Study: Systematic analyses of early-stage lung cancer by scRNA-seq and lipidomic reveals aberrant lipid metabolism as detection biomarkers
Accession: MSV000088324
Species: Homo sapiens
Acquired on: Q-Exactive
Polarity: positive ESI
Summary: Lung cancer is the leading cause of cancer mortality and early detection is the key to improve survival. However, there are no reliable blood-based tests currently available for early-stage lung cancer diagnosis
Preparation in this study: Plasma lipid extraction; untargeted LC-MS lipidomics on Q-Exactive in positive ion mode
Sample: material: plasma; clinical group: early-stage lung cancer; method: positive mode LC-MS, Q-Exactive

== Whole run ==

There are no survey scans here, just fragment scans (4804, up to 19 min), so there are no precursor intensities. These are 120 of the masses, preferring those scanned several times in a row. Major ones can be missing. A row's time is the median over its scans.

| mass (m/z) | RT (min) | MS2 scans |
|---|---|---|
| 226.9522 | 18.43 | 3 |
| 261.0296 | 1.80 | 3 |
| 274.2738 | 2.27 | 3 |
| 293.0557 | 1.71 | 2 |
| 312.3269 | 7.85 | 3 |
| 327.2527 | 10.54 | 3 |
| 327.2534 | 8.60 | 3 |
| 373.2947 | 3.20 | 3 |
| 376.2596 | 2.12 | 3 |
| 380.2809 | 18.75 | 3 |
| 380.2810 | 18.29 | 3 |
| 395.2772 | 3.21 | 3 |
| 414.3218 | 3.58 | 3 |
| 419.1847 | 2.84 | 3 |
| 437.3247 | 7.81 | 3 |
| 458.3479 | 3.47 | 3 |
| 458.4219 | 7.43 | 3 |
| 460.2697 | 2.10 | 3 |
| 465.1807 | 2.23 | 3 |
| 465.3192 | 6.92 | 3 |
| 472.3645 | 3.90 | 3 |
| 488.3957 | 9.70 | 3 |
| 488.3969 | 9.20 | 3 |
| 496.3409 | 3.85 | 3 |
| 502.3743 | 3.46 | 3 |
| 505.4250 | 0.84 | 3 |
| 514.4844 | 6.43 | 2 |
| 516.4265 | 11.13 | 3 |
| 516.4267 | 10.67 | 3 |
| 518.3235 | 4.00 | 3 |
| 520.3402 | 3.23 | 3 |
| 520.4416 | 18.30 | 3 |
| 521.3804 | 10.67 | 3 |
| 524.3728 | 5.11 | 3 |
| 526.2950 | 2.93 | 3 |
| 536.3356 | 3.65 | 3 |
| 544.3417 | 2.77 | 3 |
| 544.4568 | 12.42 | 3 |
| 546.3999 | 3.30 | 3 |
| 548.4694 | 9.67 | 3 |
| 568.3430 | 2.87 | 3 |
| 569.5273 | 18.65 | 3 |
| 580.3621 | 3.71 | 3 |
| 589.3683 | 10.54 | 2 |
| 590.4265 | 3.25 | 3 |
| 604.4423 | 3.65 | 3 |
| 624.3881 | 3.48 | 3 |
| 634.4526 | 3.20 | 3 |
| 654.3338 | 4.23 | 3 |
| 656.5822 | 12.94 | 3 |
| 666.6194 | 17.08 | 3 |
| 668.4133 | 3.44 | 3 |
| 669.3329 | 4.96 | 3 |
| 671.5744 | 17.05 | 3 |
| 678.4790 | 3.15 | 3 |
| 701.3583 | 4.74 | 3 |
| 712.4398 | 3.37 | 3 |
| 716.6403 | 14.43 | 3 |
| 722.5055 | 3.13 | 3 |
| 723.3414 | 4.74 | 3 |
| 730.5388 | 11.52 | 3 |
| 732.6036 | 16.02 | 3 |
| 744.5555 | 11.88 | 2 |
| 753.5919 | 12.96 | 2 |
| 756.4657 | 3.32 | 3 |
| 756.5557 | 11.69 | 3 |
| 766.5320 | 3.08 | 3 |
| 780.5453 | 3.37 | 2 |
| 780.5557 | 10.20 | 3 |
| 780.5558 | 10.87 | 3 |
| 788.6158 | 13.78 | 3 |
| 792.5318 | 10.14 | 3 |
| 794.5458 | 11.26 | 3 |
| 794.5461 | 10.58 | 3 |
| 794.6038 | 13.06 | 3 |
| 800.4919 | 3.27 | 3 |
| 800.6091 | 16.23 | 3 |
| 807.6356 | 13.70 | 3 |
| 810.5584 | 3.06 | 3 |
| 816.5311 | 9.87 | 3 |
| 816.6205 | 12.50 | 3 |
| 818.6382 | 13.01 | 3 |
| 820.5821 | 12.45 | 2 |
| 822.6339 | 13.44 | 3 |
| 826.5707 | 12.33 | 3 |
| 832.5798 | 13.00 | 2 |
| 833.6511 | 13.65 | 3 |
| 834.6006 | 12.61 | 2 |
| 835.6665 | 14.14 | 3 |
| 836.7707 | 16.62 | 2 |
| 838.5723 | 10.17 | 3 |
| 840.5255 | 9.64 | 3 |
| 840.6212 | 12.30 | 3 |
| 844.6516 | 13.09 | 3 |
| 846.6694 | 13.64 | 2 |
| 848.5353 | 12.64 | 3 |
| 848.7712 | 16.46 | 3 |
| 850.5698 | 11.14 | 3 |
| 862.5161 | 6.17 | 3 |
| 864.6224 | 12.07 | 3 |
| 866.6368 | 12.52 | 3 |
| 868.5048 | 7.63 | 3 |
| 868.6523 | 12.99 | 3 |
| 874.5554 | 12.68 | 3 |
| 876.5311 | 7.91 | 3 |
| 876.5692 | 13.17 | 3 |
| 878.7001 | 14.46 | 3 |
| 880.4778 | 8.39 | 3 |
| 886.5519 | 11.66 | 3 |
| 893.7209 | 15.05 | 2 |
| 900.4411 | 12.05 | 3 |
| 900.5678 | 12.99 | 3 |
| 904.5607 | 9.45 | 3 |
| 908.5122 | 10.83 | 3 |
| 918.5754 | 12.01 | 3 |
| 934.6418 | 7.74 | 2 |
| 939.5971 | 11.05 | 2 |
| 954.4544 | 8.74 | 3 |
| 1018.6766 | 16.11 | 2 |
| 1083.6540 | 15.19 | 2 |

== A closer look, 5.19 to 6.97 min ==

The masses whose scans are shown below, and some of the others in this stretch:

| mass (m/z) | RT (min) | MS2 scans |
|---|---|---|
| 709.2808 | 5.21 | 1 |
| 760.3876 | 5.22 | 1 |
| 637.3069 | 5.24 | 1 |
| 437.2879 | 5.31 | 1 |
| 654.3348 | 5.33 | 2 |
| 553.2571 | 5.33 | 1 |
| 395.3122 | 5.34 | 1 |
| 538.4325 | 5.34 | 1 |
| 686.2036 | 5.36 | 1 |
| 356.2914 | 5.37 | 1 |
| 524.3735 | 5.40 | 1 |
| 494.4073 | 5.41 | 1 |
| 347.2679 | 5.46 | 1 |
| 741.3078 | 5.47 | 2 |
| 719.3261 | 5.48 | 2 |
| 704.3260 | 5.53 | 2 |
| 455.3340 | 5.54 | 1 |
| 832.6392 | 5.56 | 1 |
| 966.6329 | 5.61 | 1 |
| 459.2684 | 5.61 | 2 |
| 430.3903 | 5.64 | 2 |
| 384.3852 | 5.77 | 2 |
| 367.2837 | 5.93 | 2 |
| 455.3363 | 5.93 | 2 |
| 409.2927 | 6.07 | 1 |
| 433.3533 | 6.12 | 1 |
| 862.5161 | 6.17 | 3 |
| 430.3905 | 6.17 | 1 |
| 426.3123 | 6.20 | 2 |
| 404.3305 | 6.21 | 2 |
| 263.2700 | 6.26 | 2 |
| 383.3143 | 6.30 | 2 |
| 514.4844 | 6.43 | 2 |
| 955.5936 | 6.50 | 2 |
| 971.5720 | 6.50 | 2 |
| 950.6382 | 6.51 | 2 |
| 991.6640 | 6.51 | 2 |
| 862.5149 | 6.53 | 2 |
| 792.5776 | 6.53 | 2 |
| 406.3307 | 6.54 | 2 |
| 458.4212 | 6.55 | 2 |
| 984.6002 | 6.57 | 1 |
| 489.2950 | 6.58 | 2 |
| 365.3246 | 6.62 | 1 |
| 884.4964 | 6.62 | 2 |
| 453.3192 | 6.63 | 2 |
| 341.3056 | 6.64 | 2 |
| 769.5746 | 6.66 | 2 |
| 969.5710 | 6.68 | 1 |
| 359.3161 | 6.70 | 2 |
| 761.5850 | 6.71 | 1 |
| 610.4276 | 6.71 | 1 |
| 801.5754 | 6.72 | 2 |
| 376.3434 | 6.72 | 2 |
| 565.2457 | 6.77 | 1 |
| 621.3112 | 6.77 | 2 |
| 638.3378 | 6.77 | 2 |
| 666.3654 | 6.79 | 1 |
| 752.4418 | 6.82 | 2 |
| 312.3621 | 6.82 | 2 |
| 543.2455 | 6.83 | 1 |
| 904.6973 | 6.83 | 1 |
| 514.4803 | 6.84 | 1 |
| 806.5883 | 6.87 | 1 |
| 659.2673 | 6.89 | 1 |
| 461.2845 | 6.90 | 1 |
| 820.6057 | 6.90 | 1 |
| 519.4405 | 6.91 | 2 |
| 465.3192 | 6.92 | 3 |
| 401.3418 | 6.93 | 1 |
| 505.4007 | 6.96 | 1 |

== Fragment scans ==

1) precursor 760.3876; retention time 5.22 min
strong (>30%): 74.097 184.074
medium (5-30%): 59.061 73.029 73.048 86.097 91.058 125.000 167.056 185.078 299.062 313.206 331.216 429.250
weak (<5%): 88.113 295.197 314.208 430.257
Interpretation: Low-mass fragments fit 86.097 C5H12N+, 74.097 C4H12N+, 73.029 C3H5O2+, 59.061 C2H7N2+.

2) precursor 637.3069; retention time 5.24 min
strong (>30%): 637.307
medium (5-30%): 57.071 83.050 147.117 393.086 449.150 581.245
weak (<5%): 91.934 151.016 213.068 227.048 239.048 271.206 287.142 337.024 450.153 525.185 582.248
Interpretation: Ion formula probably C33H51O8P2+. (p = 0.76)

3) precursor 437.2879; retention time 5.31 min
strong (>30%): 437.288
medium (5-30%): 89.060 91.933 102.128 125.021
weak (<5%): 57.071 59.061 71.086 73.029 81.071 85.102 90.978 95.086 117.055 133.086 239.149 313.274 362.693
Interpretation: Low-mass fragments fit 117.055 C5H9O3+, 102.128 C6H16N+, 89.060 C4H9O2+, 85.102 C6H13+, 73.029 C3H5O2+. Commonly read as 89.060 (polyethylene glycol unit), though other structures fit.

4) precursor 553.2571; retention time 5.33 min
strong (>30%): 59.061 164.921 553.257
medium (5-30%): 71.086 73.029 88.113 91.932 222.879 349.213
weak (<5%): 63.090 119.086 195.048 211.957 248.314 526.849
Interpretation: Low-mass fragments fit 119.086 C9H11+, 88.113 C5H14N+, 73.029 C3H5O2+, 71.086 C5H11+, 59.061 C2H7N2+.

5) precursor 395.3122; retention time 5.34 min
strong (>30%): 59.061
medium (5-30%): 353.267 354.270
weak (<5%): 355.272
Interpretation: Ion formula probably C19H43N2O6+. This ion alone may not settle the call. (p = 0.61)

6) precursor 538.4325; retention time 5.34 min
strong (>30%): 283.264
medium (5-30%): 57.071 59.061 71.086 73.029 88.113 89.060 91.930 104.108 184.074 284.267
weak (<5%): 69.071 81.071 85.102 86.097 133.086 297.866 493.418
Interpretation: [M+NH4]+ of C28H56O8; a weak lead is CCCCCCCCCCCCCCCC(=O)OCCOCCOCCOCCOCCOCCO or something close to it. (p = 0.70)

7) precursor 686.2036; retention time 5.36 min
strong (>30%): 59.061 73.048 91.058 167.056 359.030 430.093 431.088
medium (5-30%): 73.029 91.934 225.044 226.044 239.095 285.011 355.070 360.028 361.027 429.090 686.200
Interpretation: Reads as siloxane background ion. (p = 0.95)

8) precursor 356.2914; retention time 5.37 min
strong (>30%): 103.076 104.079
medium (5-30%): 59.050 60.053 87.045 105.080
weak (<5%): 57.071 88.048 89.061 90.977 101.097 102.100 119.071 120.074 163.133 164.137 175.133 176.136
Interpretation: Low-mass fragments fit 87.045 C4H7O2+, 59.050 C3H7O+.

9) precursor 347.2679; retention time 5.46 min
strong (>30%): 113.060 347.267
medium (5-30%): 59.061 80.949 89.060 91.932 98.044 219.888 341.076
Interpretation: Low-mass fragments fit 89.060 C4H9O2+, 59.061 C2H7N2+. Commonly read as 89.060 (polyethylene glycol unit), though other structures fit.

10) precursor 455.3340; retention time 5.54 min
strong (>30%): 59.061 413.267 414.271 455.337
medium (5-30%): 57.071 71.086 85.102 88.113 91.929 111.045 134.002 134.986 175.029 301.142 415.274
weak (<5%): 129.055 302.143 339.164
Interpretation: Low-mass fragments fit 88.113 C5H14N+, 85.102 C6H13+, 71.086 C5H11+, 59.061 C2H7N2+, 57.071 C4H9+.

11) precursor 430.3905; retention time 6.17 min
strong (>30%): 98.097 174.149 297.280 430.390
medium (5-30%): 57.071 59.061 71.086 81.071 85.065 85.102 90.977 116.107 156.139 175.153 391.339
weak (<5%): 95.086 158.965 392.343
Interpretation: Peaks explained: 297.280 C19H37O2+, 174.149 C9H20NO2+, 156.139 C9H18NO+, 98.097 C6H12N+, 85.102 C6H13+, 57.071 C4H9+. C25H52NO4+; most likely C25H51NO4 as [M+H]+. No structure assigned. (p = 0.96).
Chance of each structure for C25H51NO4 [M+H]+: CCCCCCCCCCCCCCCC(=O)OC(C)CN(CC(C)O)CC(C)O (in silico) (0.19) | something else (0.81)

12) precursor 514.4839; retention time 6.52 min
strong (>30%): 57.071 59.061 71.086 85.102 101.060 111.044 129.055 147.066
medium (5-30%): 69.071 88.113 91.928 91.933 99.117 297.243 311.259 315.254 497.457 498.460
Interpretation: Peaks explained: 71.086 C5H11+, 57.071 C4H9+. The ion is C31H64NO4+. (p = 1.00)

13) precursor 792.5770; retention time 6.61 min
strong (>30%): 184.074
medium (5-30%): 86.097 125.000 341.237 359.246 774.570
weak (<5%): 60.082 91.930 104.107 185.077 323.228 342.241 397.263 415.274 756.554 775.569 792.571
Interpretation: Lipid PC 34:1;O2 (C42H82NO10P, [M+H]+); chains and positions are not fixed. (p = 0.92)

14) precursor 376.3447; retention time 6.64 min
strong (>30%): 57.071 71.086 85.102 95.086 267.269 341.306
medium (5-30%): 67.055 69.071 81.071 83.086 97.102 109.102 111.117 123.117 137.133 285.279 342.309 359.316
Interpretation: Peaks explained: 341.306 C21H41O3+, 95.086 C7H11+, 71.086 C5H11+. Tentative: MG 18:0 (C21H42O4, [M+NH4]+).

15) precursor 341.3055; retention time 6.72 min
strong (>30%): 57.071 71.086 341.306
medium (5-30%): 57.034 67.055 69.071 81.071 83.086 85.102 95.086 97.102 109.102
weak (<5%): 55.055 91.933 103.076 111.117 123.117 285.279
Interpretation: Comes out with scan 14, and the two masses fit one molecule, C21H42O4, as [M+NH4]+ there and [M+H-H2O]+ here. So this ion is probably C21H41O3+.

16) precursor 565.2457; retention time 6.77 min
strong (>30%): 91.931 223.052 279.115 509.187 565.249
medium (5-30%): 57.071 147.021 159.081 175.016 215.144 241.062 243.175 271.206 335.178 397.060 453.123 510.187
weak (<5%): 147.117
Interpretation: Assigned ions: 509.187 C25H35O7P2+, 57.071 C4H9+. Ion formula probably C29H43O7P2+. (p = 0.57)

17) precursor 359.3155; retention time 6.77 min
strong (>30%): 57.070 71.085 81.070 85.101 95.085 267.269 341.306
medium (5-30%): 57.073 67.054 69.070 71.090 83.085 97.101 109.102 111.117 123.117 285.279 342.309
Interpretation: Comes out with scan 14, and together they fit one molecule, C21H42O4, as [M+NH4]+ there and [M+H]+ here. Fragments: 341.306 C21H41O3+, 95.085 C7H11+, 71.085 C5H11+, 57.070 C4H9+. C21H42O4, seen as [M+H]+: MG 18:0.

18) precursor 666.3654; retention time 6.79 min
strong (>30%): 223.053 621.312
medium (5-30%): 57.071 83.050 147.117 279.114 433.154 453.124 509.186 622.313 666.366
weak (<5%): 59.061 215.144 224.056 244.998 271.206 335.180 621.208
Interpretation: Neutral losses: C2H7N to 621.312. Low-mass fragments fit 147.117 C11H15+, 57.071 C4H9+.

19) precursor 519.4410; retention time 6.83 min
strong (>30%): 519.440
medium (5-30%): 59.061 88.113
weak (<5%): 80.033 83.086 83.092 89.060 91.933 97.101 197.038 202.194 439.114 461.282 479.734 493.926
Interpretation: Ion formula probably C31H60NaO4+. This ion alone may not settle the call.

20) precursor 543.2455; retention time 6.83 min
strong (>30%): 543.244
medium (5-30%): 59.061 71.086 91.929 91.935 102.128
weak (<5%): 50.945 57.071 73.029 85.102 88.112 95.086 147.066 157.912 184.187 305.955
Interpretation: Low-mass fragments fit 102.128 C6H16N+, 95.086 C7H11+, 88.112 C5H14N+, 71.086 C5H11+, 59.061 C2H7N2+.

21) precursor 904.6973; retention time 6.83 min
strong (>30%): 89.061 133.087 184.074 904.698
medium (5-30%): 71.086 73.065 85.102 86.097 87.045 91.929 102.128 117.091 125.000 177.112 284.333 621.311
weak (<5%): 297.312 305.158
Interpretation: Low-mass fragments fit 89.061 C4H9O2+, 87.045 C4H7O2+, 86.097 C5H12N+, 85.102 C6H13+, 71.086 C5H11+. Commonly read as 89.061 (polyethylene glycol unit), though other structures fit.

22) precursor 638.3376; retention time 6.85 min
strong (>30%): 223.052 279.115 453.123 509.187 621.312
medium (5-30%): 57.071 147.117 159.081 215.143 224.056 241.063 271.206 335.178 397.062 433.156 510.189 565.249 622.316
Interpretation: [M+NH4]+ of C33H50O7P2; best candidate, uncertain: CC(C)(C)c1ccc(OP2OCC3(CO2)COP(=O)(Oc2ccc(C(C)(C)C)cc2C(C)(C)C)OC3)c(C(C)(C)C)c1. (p = 0.55).
Chance of each structure for C33H50O7P2 [M+NH4]+: CC(C)(C)c1ccc(OP2OCC3(CO2)COP(=O)(Oc2ccc(C(C)(C)C)cc2C(C)(C)C)OC3)c(C(C)(C)C)c1 (0.55) | something else (0.45)

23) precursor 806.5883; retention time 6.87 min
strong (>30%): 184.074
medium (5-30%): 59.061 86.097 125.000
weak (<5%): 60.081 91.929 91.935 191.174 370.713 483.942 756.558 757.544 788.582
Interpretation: Assigned product ions: 184.074 C5H15NO4P+, 125.000 C2H6O4P+, 86.097 C5H12N+. A weak lead: PC 35:1;O2, C43H84NO10P, [M+H]+. (p = 0.57)

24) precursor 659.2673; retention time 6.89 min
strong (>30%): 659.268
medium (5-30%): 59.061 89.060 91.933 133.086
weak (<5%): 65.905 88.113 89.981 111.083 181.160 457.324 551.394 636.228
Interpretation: Ion formula probably C33H50KO7P2+. This ion alone may not settle the call.

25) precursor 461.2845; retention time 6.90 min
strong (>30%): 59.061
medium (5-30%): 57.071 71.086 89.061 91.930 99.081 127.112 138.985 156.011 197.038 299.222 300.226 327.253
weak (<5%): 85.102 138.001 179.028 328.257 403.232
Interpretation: Ion formula probably C25H42NaO6+. The call may need more than this one scan. Much of the strong signal is not assigned to this ion.

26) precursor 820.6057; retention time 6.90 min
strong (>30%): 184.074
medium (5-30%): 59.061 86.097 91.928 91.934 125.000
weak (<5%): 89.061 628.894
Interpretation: Low-mass fragments fit 86.097 C5H12N+, 59.061 C2H7N2+.

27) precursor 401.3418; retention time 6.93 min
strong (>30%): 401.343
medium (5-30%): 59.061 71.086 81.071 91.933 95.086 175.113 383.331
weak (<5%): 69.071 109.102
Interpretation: Peaks explained: 383.331 C27H43O+, 175.113 C12H15O+, 95.086 C7H11+, 81.071 C6H9+. [M+H]+ of C27H44O2; best candidate, uncertain: 7-Oxocholesterol, CC(C)CCCC(C)C1CCC2C3C(=O)C=C4CC(O)CCC4(C)C3CCC12C. (p = 0.63).
Chance of each structure for C27H44O2 [M+H]+: 7-Oxocholesterol, CC(C)CCCC(C)C1CCC2C3C(=O)C=C4CC(O)CCC4(C)C3CCC12C (0.63) | 7-Dehydrocholesterol 5,6-oxide, CC(C)CCCC(C)C1CCC2C3=CC4OC45CC(O)CCC5(C)C3CCC21C (0.07) | CC(C)CCCC(C)C1CCC2C3C(C=O)=C4CC(O)CCC4(C)C3CCC12C (0.05) | CC(C)CCCC(C)C1CCC2C3CCC45OC4C(=O)CCC5(C)C3CCC12C (0.05) | something else (0.20)

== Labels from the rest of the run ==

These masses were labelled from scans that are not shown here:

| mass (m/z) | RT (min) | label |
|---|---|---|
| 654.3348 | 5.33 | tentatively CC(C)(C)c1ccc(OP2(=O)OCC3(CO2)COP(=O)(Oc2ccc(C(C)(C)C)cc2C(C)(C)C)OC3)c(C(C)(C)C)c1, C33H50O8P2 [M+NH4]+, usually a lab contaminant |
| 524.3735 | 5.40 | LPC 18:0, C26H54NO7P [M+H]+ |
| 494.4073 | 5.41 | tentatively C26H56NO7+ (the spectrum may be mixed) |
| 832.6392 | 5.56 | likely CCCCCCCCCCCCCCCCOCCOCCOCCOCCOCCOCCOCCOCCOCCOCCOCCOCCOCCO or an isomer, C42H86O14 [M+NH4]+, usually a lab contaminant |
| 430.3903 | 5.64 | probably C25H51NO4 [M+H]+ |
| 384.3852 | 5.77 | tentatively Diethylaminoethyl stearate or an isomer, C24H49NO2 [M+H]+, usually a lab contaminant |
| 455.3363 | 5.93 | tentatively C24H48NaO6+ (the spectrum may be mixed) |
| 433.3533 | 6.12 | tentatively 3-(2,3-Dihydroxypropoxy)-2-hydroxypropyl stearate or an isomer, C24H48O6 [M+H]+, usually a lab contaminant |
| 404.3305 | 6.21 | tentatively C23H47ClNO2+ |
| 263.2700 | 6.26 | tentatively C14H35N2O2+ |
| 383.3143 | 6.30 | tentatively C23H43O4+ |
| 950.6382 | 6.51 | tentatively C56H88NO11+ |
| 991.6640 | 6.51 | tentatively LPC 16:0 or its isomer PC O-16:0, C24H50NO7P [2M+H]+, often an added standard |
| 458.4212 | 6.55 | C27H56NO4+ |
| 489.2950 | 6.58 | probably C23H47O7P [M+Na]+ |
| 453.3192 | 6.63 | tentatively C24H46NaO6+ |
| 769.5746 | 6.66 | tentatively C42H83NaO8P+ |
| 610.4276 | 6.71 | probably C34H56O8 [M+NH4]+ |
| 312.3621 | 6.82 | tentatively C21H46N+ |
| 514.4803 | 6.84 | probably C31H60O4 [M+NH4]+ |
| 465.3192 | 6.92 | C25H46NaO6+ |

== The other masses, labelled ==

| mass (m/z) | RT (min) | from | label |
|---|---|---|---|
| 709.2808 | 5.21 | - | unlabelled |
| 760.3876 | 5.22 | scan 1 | unlabelled |
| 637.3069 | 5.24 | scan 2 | tentatively C33H51O8P2+ |
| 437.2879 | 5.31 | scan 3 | unlabelled |
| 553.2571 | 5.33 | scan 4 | unlabelled |
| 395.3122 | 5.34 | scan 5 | tentatively C19H43N2O6+ |
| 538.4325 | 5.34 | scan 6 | tentatively CCCCCCCCCCCCCCCC(=O)OCCOCCOCCOCCOCCOCCO or an isomer, C28H56O8 [M+NH4]+, usually a lab contaminant |
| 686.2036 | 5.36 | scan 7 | probably a siloxane background ion |
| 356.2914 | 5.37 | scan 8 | unlabelled |
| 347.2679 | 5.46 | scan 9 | unlabelled |
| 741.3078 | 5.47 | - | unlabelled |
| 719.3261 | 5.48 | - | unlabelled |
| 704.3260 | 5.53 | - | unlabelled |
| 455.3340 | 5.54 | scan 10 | unlabelled |
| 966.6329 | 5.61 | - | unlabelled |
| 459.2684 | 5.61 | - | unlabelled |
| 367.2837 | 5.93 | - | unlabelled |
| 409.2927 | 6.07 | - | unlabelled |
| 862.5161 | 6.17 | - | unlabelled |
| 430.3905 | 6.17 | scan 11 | probably C25H51NO4 [M+H]+ |
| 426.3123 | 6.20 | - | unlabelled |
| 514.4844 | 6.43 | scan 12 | C31H64NO4+ |
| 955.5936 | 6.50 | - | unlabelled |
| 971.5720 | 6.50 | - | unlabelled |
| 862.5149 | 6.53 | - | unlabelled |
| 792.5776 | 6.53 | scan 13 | PC 34:1;O2, C42H82NO10P [M+H]+ |
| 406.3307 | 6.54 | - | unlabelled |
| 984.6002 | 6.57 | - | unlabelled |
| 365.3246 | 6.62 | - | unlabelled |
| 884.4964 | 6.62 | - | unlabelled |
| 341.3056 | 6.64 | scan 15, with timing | probably [M+H-H2O]+ of the molecule that gives 359.3161 (putatively MG 18:0) |
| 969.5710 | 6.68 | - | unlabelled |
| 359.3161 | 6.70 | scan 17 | putatively MG 18:0, C21H42O4 [M+H]+ |
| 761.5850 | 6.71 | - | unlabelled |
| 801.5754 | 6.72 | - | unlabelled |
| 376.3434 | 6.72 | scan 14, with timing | probably [M+NH4]+ of the molecule that gives 359.3161 (putatively MG 18:0) |
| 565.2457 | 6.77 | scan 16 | tentatively C29H43O7P2+ |
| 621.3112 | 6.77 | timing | probably [M+H]+ of the molecule that gives 638.3378 (C33H50O7P2), usually a lab contaminant |
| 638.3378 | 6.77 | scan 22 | tentatively CC(C)(C)c1ccc(OP2OCC3(CO2)COP(=O)(Oc2ccc(C(C)(C)C)cc2C(C)(C)C)OC3)c(C(C)(C)C)c1, C33H50O7P2 [M+NH4]+, usually a lab contaminant |
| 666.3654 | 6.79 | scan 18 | unlabelled |
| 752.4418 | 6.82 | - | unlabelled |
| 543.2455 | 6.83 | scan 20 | unlabelled |
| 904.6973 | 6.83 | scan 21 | unlabelled |
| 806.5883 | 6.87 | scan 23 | tentatively PC 35:1;O2, C43H84NO10P [M+H]+ |
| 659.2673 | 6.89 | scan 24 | tentatively C33H50KO7P2+ |
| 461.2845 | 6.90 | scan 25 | tentatively C25H42NaO6+ (the spectrum may be mixed) |
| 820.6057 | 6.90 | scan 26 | unlabelled |
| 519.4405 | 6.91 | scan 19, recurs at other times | tentatively C31H60NaO4+ (perhaps background, or a peak's tail) |
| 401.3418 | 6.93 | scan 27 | tentatively 7-Oxocholesterol, C27H44O2 [M+H]+ |
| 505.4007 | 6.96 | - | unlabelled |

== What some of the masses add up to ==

- At 6.70 min, 3 masses probably come from one molecule, putatively MG 18:0 (C21H42O4): 359.3161 [M+H]+, 376.3434 [M+NH4]+ and 341.3056 [M+H-H2O]+.
- At 6.77 min, 2 masses probably come from one molecule, tentatively CC(C)(C)c1ccc(OP2OCC3(CO2)COP(=O)(Oc2ccc(C(C)(C)C)cc2C(C)(C)C)OC3)c(C(C)(C)C)c1 (C33H50O7P2), usually a lab contaminant: 638.3378 [M+NH4]+ and 621.3112 [M+H]+.